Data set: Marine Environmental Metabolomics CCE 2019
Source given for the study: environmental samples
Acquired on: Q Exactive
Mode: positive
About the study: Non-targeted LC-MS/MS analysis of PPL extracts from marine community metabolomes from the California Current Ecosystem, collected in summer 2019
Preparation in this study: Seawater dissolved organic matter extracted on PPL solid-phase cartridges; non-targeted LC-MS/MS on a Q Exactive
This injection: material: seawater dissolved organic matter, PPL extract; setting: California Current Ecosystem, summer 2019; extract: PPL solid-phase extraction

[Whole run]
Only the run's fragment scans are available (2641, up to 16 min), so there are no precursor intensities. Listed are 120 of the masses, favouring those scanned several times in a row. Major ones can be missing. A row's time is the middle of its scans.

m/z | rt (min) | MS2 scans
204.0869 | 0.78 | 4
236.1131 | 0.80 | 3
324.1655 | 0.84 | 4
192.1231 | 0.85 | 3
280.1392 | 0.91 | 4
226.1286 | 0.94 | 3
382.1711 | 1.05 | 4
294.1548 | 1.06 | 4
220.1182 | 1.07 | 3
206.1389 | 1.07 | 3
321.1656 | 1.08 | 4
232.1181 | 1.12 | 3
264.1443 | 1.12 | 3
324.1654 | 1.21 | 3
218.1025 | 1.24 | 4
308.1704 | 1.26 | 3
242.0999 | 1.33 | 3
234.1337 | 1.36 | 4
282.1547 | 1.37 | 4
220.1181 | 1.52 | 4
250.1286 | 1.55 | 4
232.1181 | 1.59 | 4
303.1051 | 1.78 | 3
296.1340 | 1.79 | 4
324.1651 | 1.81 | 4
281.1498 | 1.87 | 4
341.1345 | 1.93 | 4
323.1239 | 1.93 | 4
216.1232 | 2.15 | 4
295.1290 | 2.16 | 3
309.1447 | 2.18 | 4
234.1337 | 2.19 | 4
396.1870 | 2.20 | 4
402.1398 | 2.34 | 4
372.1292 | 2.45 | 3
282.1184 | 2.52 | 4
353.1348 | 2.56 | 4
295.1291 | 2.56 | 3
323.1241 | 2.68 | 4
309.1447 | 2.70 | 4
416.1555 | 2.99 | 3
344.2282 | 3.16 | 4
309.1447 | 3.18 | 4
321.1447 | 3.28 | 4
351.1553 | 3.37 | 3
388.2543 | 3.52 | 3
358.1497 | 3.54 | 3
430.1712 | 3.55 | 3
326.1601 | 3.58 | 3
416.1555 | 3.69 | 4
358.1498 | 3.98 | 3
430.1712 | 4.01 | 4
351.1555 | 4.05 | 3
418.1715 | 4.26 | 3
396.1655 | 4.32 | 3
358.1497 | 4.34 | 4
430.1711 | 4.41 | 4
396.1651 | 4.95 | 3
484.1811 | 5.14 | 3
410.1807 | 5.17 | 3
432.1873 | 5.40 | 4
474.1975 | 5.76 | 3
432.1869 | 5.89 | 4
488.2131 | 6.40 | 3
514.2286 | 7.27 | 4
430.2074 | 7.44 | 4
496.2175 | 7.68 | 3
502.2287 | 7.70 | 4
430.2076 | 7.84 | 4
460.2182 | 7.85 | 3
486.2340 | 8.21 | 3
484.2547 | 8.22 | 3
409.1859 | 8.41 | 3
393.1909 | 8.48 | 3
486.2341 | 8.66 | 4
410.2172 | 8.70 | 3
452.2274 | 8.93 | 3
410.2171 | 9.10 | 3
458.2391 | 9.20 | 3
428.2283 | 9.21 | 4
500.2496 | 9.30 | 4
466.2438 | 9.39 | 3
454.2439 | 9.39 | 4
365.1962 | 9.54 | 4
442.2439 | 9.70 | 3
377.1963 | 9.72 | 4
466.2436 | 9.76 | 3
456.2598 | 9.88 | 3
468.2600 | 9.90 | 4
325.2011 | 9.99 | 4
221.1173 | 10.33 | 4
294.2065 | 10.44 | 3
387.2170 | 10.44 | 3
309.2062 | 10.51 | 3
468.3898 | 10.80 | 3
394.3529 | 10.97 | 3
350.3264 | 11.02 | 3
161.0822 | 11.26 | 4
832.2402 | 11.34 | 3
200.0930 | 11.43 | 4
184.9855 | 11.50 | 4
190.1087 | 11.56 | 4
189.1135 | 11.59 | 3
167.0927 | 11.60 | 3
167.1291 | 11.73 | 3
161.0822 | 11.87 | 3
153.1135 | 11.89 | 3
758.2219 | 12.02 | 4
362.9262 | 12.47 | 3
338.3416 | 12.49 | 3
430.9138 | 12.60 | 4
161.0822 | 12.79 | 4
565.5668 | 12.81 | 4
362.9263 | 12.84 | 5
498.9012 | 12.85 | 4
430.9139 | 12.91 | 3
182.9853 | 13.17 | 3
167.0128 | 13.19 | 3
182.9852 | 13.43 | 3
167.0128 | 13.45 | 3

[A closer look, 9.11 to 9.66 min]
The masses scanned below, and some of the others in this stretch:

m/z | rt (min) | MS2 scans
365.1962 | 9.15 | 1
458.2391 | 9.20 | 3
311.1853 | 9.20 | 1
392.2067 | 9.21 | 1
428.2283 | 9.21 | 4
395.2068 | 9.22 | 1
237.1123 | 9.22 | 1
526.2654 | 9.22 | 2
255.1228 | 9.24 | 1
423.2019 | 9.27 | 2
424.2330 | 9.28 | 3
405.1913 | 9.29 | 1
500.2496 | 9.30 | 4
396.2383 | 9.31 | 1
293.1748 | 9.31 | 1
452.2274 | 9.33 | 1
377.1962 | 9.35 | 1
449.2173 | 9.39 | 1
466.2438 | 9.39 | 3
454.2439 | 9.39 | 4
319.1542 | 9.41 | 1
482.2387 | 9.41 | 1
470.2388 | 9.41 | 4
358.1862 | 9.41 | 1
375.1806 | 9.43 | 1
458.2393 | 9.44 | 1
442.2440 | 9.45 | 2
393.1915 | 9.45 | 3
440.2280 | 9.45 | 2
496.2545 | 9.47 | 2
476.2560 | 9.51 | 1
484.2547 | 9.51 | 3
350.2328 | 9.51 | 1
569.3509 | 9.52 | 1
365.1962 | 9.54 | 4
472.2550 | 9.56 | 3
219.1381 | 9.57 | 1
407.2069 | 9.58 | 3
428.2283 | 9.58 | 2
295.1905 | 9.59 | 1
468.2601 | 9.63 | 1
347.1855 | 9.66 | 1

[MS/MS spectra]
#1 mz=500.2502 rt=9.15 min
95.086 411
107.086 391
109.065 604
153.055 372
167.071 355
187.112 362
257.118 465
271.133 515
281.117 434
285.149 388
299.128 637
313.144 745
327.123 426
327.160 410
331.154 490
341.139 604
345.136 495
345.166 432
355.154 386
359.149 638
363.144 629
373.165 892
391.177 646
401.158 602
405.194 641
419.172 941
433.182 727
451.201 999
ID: C24H38NO10+; most likely C24H34O10 as [M+NH4]+. No structure assigned.

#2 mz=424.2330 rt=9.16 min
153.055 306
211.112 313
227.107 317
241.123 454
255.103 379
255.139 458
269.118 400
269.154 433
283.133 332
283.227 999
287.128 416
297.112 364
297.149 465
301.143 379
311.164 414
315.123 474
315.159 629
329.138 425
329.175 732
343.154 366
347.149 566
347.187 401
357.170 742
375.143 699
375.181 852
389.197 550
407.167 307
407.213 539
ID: C22H34NO7+; most likely C22H30O7 as [M+NH4]+. No structure assigned. Confidence 0.95.
Peaks:
- m/z 153.055 C8H9O3+
- m/z 211.112 C15H15O+
- m/z 227.107 C15H15O2+
- m/z 297.149 C19H21O3+
- m/z 311.164 C20H23O3+
- m/z 315.159 C19H23O4+
- m/z 329.175 C20H25O4+
- m/z 343.154 C20H23O5+
- m/z 347.187 C20H27O5+ (C2H7NO2 lost)
- m/z 357.170 C21H25O5+
- m/z 375.181 C21H27O6+
- m/z 389.197 C22H29O6+ (H2O + NH3 lost)

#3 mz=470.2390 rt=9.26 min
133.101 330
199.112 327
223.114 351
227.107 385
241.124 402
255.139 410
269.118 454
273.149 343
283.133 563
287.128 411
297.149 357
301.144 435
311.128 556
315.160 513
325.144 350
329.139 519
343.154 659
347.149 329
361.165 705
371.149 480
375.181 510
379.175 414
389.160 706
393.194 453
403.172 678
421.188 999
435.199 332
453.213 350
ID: C23H36NO9+; most likely C23H32O9 as [M+NH4]+. No structure assigned. Confidence 0.97.
Peaks:
- m/z 133.101 C10H13+
- m/z 199.112 C14H15O+
- m/z 227.107 C15H15O2+
- m/z 241.124 C16H17O2+
- m/z 255.139 C17H19O2+
- m/z 273.149 C17H21O3+
- m/z 325.144 C20H21O4+
- m/z 343.154 C20H23O5+
- m/z 361.165 C20H25O6+
- m/z 371.149 C21H23O6+
- m/z 375.181 C21H27O6+
- m/z 389.160 C21H25O7+
- m/z 421.188 C22H29O8+
- m/z 453.213 C23H33O9+ (NH3 lost)

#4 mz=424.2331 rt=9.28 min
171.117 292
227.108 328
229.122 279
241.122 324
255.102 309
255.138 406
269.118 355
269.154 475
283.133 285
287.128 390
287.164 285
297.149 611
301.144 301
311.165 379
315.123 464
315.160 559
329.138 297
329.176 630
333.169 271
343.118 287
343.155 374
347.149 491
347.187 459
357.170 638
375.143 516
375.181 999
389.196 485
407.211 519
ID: C22H34NO7+; most likely C22H30O7 as [M+NH4]+. No structure assigned. Confidence 0.98.
Peaks:
- m/z 171.117 C13H15+
- m/z 227.108 C15H15O2+
- m/z 287.164 C18H23O3+
- m/z 297.149 C19H21O3+
- m/z 311.165 C20H23O3+
- m/z 315.160 C19H23O4+
- m/z 329.176 C20H25O4+
- m/z 343.155 C20H23O5+
- m/z 347.149 C19H23O6+
- m/z 347.187 C20H27O5+ (C2H7NO2 lost)
- m/z 357.170 C21H25O5+
- m/z 375.181 C21H27O6+
- m/z 389.196 C22H29O6+ (H2O + NH3 lost)

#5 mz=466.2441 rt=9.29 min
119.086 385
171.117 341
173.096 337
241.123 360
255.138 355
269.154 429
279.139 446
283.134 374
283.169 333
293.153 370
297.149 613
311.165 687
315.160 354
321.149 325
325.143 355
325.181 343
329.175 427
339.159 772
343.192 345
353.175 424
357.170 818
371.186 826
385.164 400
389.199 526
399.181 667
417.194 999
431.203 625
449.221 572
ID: C24H36NO8+; most likely C24H32O8 as [M+NH4]+. No structure assigned. Confidence 0.97.
Peaks:
- m/z 119.086 C9H11+
- m/z 171.117 C13H15+
- m/z 173.096 C12H13O+
- m/z 241.123 C16H17O2+
- m/z 255.138 C17H19O2+
- m/z 269.154 C18H21O2+
- m/z 315.160 C19H23O4+
- m/z 321.149 C21H21O3+
- m/z 325.181 C21H25O3+
- m/z 329.175 C20H25O4+
- m/z 339.159 C21H23O4+
- m/z 343.192 C21H27O4+
- m/z 353.175 C22H25O4+
- m/z 357.170 C21H25O5+
- m/z 371.186 C22H27O5+
- m/z 389.199 C22H29O6+ (C2H7NO2 lost)
- m/z 399.181 C23H27O6+

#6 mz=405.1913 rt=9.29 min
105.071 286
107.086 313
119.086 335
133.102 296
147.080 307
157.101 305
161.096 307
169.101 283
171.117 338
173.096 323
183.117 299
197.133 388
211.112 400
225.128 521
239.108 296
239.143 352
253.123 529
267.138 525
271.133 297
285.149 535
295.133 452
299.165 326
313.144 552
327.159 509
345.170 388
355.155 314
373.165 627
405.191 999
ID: Composition C22H29O7+; not identified further. Confidence 1.00.
Peaks:
- m/z 105.071 C8H9+
- m/z 107.086 C8H11+
- m/z 119.086 C9H11+
- m/z 133.102 C10H13+
- m/z 147.080 C10H11O+
- m/z 157.101 C12H13+
- m/z 161.096 C11H13O+
- m/z 169.101 C13H13+
- m/z 171.117 C13H15+
- m/z 173.096 C12H13O+
- m/z 183.117 C14H15+
- m/z 197.133 C15H17+
- m/z 211.112 C15H15O+
- m/z 225.128 C16H17O+
- m/z 239.108 C16H15O2+
- m/z 253.123 C17H17O2+
- m/z 267.138 C18H19O2+
- m/z 271.133 C17H19O3+
- m/z 285.149 C18H21O3+
- m/z 295.133 C19H19O3+
- m/z 299.165 C19H23O3+
- m/z 313.144 C19H21O4+ (C3H8O3 lost)
- m/z 327.159 C20H23O4+ (C2H6O3 lost)
- m/z 345.170 C20H25O5+ (C2H4O2 lost)
- m/z 355.155 C21H23O5+
- m/z 373.165 C21H25O6+ (CH4O lost)
- m/z 405.191 C22H29O7+ (precursor)

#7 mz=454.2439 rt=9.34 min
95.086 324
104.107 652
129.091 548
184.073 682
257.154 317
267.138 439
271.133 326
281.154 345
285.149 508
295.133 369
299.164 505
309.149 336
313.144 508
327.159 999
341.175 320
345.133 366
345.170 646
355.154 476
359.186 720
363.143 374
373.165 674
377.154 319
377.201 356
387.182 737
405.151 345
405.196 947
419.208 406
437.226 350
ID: Precursor loses H2O + NH3 to 419.208. By mass alone: 129.091 C7H13O2+, 104.107 C5H14NO+, 95.086 C7H11+. Commonly read as 104.107 (choline), though other structures fit.

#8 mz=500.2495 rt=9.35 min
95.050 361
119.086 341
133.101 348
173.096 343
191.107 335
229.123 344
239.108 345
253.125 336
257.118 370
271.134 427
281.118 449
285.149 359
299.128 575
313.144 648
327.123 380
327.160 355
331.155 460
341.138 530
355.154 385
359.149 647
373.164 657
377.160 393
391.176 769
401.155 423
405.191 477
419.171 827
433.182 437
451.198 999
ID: C24H38NO10+; most likely C24H34O10 as [M+NH4]+. No structure assigned. Confidence 0.87.
Peaks:
- m/z 95.050 C6H7O+
- m/z 119.086 C9H11+
- m/z 133.101 C10H13+
- m/z 173.096 C12H13O+
- m/z 191.107 C12H15O2+
- m/z 229.123 C15H17O2+
- m/z 239.108 C16H15O2+
- m/z 257.118 C16H17O3+
- m/z 271.134 C17H19O3+
- m/z 355.154 C21H23O5+
- m/z 391.176 C21H27O7+
- m/z 405.191 C22H29O7+
- m/z 419.171 C22H27O8+
- m/z 451.198 C23H31O9+

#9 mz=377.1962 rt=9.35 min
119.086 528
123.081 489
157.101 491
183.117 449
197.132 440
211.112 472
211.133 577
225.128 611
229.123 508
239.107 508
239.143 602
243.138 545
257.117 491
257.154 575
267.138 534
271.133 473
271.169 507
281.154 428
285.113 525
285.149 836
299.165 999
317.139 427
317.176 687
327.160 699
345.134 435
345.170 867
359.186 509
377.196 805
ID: Composition C21H29O6+; not identified further. Confidence 1.00.
Peaks:
- m/z 119.086 C9H11+
- m/z 123.081 C8H11O+
- m/z 157.101 C12H13+
- m/z 183.117 C14H15+
- m/z 197.132 C15H17+
- m/z 211.112 C15H15O+
- m/z 211.133 C12H19O3+
- m/z 225.128 C16H17O+
- m/z 229.123 C15H17O2+
- m/z 239.143 C17H19O+
- m/z 257.154 C17H21O2+
- m/z 267.138 C18H19O2+
- m/z 271.133 C17H19O3+
- m/z 271.169 C18H23O2+
- m/z 281.154 C19H21O2+
- m/z 285.149 C18H21O3+ (C3H8O3 lost)
- m/z 299.165 C19H23O3+ (C2H6O3 lost)
- m/z 317.139 C18H21O5+ (C3H8O lost)
- m/z 317.176 C19H25O4+ (C2H4O2 lost)
- m/z 327.160 C20H23O4+
- m/z 345.170 C20H25O5+ (CH4O lost)
- m/z 359.186 C21H27O5+ (H2O lost)
- m/z 377.196 C21H29O6+ (precursor)

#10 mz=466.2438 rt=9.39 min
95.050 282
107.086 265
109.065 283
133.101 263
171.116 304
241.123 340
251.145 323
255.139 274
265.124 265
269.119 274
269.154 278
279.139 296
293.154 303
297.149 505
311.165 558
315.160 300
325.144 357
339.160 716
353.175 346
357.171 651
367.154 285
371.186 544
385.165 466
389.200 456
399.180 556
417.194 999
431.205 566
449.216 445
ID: C24H36NO8+; most likely C24H32O8 as [M+NH4]+. No structure assigned. Confidence 0.97.
Peaks:
- m/z 95.050 C6H7O+
- m/z 107.086 C8H11+
- m/z 109.065 C7H9O+
- m/z 133.101 C10H13+
- m/z 241.123 C16H17O2+
- m/z 251.145 C18H19O+
- m/z 255.139 C17H19O2+
- m/z 269.154 C18H21O2+
- m/z 315.160 C19H23O4+
- m/z 339.160 C21H23O4+
- m/z 353.175 C22H25O4+
- m/z 357.171 C21H25O5+
- m/z 367.154 C22H23O5+
- m/z 371.186 C22H27O5+
- m/z 385.165 C22H25O6+
- m/z 417.194 C23H29O7+

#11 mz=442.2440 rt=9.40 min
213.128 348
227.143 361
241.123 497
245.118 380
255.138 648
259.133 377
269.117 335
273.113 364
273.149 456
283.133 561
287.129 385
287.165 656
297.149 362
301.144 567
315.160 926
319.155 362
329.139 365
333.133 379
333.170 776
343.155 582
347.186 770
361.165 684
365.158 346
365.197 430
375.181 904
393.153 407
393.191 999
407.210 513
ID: C22H36NO8+; most likely C22H32O8 as [M+NH4]+. No structure assigned. Confidence 0.97.
Peaks:
- m/z 213.128 C15H17O+
- m/z 227.143 C16H19O+
- m/z 241.123 C16H17O2+
- m/z 297.149 C19H21O3+
- m/z 315.160 C19H23O4+
- m/z 329.139 C19H21O5+
- m/z 333.170 C19H25O5+
- m/z 343.155 C20H23O5+
- m/z 347.186 C20H27O5+
- m/z 361.165 C20H25O6+
- m/z 365.197 C20H29O6+ (C2H7NO2 lost)
- m/z 375.181 C21H27O6+
- m/z 393.191 C21H29O7+

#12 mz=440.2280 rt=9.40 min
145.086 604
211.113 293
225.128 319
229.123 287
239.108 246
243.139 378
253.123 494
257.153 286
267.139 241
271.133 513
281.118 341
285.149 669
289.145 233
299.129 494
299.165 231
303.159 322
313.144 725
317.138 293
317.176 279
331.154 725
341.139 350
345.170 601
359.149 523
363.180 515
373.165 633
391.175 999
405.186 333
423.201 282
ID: C22H34NO8+; most likely C22H30O8 as [M+NH4]+. No structure assigned. Confidence 0.99.
Peaks:
- m/z 145.086 C7H13O3+
- m/z 211.113 C15H15O+
- m/z 225.128 C16H17O+
- m/z 229.123 C15H17O2+
- m/z 239.108 C16H15O2+
- m/z 243.139 C16H19O2+
- m/z 289.145 C17H21O4+
- m/z 299.165 C19H23O3+
- m/z 303.159 C18H23O4+
- m/z 313.144 C19H21O4+
- m/z 317.176 C19H25O4+
- m/z 331.154 C19H23O5+
- m/z 341.139 C20H21O5+
- m/z 345.170 C20H25O5+
- m/z 359.149 C20H23O6+
- m/z 363.180 C20H27O6+ (C2H7NO2 lost)
- m/z 373.165 C21H25O6+

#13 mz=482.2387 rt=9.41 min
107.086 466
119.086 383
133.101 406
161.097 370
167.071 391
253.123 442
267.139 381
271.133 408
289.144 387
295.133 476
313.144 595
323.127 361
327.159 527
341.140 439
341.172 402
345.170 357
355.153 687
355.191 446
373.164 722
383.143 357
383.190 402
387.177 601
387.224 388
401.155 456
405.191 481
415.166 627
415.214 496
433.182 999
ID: C24H36NO9+; most likely C24H32O9 as [M+NH4]+. No structure assigned.

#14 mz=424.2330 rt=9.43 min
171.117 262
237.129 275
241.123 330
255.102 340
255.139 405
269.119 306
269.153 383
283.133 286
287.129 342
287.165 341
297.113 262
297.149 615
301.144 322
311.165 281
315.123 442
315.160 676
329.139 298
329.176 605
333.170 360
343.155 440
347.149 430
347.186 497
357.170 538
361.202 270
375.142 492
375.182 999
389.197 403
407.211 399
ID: C22H34NO7+; most likely C22H30O7 as [M+NH4]+. No structure assigned. Confidence 0.94.
Peaks:
- m/z 171.117 C13H15+
- m/z 287.165 C18H23O3+
- m/z 297.149 C19H21O3+
- m/z 311.165 C20H23O3+
- m/z 315.160 C19H23O4+
- m/z 329.139 C19H21O5+
- m/z 329.176 C20H25O4+
- m/z 333.170 C19H25O5+ (C3H9NO2 lost)
- m/z 343.155 C20H23O5+
- m/z 347.149 C19H23O6+
- m/z 347.186 C20H27O5+ (C2H7NO2 lost)
- m/z 357.170 C21H25O5+
- m/z 361.202 C21H29O5+ (CH5NO2 lost)
- m/z 375.182 C21H27O6+
- m/z 389.197 C22H29O6+ (H2O + NH3 lost)

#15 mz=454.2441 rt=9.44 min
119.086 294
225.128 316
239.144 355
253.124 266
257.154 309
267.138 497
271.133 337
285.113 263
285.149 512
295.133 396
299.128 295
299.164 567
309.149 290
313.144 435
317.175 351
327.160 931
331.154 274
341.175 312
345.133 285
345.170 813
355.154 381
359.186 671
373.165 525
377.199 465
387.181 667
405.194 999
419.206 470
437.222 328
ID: C23H36NO8+; most likely C23H32O8 as [M+NH4]+. No structure assigned. Confidence 0.97.
Peaks:
- m/z 119.086 C9H11+
- m/z 225.128 C16H17O+
- m/z 239.144 C17H19O+
- m/z 257.154 C17H21O2+
- m/z 309.149 C20H21O3+
- m/z 317.175 C19H25O4+
- m/z 327.160 C20H23O4+
- m/z 341.175 C21H25O4+
- m/z 345.170 C20H25O5+
- m/z 355.154 C21H23O5+
- m/z 359.186 C21H27O5+
- m/z 373.165 C21H25O6+
- m/z 387.181 C22H27O6+

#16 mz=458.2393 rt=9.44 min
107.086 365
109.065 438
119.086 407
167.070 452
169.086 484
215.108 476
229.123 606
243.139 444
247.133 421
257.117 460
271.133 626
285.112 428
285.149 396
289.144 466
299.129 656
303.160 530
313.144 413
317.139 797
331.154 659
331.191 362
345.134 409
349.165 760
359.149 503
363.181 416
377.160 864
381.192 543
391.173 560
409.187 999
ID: C22H36NO9+; most likely C22H32O9 as [M+NH4]+. No structure assigned. Confidence 0.89.
Peaks:
- m/z 107.086 C8H11+
- m/z 109.065 C7H9O+
- m/z 119.086 C9H11+
- m/z 167.070 C9H11O3+
- m/z 169.086 C9H13O3+
- m/z 215.108 C14H15O2+
- m/z 229.123 C15H17O2+
- m/z 243.139 C16H19O2+
- m/z 313.144 C19H21O4+
- m/z 331.154 C19H23O5+
- m/z 331.191 C20H27O4+
- m/z 345.134 C19H21O6+
- m/z 349.165 C19H25O6+
- m/z 363.181 C20H27O6+
- m/z 377.160 C20H25O7+
- m/z 381.192 C20H29O7+ (C2H7NO2 lost)
- m/z 409.187 C21H29O8+

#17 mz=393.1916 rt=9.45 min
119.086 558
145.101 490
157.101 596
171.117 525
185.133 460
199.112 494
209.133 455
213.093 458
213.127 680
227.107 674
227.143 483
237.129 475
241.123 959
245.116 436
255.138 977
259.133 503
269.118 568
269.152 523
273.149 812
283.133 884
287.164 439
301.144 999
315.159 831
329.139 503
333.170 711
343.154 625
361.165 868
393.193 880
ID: C21H29O7+; most likely C21H28O7 as [M+H]+. No structure assigned. Confidence 0.85.
Peaks:
- m/z 119.086 C9H11+
- m/z 145.101 C11H13+
- m/z 157.101 C12H13+
- m/z 171.117 C13H15+
- m/z 185.133 C14H17+
- m/z 199.112 C14H15O+
- m/z 209.133 C16H17+
- m/z 213.093 C14H13O2+
- m/z 213.127 C15H17O+
- m/z 227.107 C15H15O2+
- m/z 227.143 C16H19O+
- m/z 241.123 C16H17O2+
- m/z 255.138 C17H19O2+
- m/z 273.149 C17H21O3+
- m/z 283.133 C18H19O3+
- m/z 287.164 C18H23O3+
- m/z 301.144 C18H21O4+ (C3H8O3 lost)
- m/z 315.159 C19H23O4+ (C2H6O3 lost)
- m/z 329.139 C19H21O5+
- m/z 333.170 C19H25O5+ (C2H4O2 lost)
- m/z 343.154 C20H23O5+
- m/z 361.165 C20H25O6+ (CH4O lost)
- m/z 393.193 C21H29O7+ (precursor)

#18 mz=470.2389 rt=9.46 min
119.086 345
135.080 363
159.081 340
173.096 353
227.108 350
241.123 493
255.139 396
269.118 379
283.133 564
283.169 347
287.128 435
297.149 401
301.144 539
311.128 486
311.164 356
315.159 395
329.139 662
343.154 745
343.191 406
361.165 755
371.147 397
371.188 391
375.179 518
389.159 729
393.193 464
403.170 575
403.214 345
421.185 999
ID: C23H36NO9+; most likely C23H32O9 as [M+NH4]+. No structure assigned.

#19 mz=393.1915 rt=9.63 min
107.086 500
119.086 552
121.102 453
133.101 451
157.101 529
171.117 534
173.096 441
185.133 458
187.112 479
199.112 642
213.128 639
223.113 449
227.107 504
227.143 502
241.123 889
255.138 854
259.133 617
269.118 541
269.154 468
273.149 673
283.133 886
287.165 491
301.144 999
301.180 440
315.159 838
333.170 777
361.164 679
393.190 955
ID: C21H29O7+; most likely C21H28O7 as [M+H]+. No structure assigned. Confidence 0.84.
Peaks:
- m/z 107.086 C8H11+
- m/z 119.086 C9H11+
- m/z 121.102 C9H13+
- m/z 133.101 C10H13+
- m/z 157.101 C12H13+
- m/z 171.117 C13H15+
- m/z 173.096 C12H13O+
- m/z 185.133 C14H17+
- m/z 187.112 C13H15O+
- m/z 199.112 C14H15O+
- m/z 213.128 C15H17O+
- m/z 227.107 C15H15O2+
- m/z 241.123 C16H17O2+
- m/z 255.138 C17H19O2+
- m/z 259.133 C16H19O3+
- m/z 269.154 C18H21O2+
- m/z 273.149 C17H21O3+
- m/z 283.133 C18H19O3+
- m/z 287.165 C18H23O3+
- m/z 301.144 C18H21O4+ (C3H8O3 lost)
- m/z 315.159 C19H23O4+ (C2H6O3 lost)
- m/z 333.170 C19H25O5+ (C2H4O2 lost)
- m/z 393.190 C21H29O7+ (precursor)

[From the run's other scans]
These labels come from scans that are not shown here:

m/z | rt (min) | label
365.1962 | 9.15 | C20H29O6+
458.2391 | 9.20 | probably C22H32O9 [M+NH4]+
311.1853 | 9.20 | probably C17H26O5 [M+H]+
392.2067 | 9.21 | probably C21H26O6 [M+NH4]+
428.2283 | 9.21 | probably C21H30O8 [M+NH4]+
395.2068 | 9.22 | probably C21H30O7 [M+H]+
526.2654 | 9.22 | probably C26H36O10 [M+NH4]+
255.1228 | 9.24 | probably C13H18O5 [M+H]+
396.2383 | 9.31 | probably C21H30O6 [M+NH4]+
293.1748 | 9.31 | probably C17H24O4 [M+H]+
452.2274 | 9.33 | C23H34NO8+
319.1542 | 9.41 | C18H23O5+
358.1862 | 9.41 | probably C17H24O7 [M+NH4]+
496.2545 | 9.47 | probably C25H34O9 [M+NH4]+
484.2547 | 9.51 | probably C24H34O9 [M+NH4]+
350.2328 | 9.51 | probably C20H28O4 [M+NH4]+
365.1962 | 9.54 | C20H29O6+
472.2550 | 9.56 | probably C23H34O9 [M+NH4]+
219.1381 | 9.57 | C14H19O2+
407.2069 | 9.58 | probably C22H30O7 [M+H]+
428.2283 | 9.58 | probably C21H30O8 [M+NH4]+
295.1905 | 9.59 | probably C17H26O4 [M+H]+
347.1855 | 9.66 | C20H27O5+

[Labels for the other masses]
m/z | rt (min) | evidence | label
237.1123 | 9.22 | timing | probably [M+H-H2O]+ of the molecule that gives 255.1228 (C13H18O5)
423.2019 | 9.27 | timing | probably [M+H-H2O]+ of the molecule that gives 458.2391 (C22H32O9)
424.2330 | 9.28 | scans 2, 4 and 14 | probably C22H30O7 [M+NH4]+
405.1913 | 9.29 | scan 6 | C22H29O7+
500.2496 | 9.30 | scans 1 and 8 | probably C24H34O10 [M+NH4]+
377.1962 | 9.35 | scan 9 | C21H29O6+
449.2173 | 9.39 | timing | probably [M+H]+ of the molecule that gives 466.2438 (C24H32O8)
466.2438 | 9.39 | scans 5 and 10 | probably C24H32O8 [M+NH4]+
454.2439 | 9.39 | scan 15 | probably C23H32O8 [M+NH4]+
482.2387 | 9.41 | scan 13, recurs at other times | probably C24H32O9 [M+NH4]+ (perhaps background, or a peak's tail)
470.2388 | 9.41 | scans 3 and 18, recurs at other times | probably C23H32O9 [M+NH4]+ (perhaps background, or a peak's tail)
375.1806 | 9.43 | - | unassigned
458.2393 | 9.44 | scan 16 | probably C22H32O9 [M+NH4]+
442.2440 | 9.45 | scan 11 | probably C22H32O8 [M+NH4]+
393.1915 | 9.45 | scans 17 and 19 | probably C21H28O7 [M+H]+
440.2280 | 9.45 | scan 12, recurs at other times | probably C22H30O8 [M+NH4]+ (perhaps background, or a peak's tail)
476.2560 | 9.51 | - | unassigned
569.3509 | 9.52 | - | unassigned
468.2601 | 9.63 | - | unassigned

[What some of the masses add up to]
- At 9.20 min, 2 masses probably come from one molecule, C22H32O9: 458.2391 [M+NH4]+ and 423.2019 [M+H-H2O]+.
- At 9.24 min, 2 masses probably come from one molecule, C13H18O5: 255.1228 [M+H]+ and 237.1123 [M+H-H2O]+.
- At 9.39 min, 2 masses probably come from one molecule, C24H32O8: 466.2438 [M+NH4]+ and 449.2173 [M+H]+.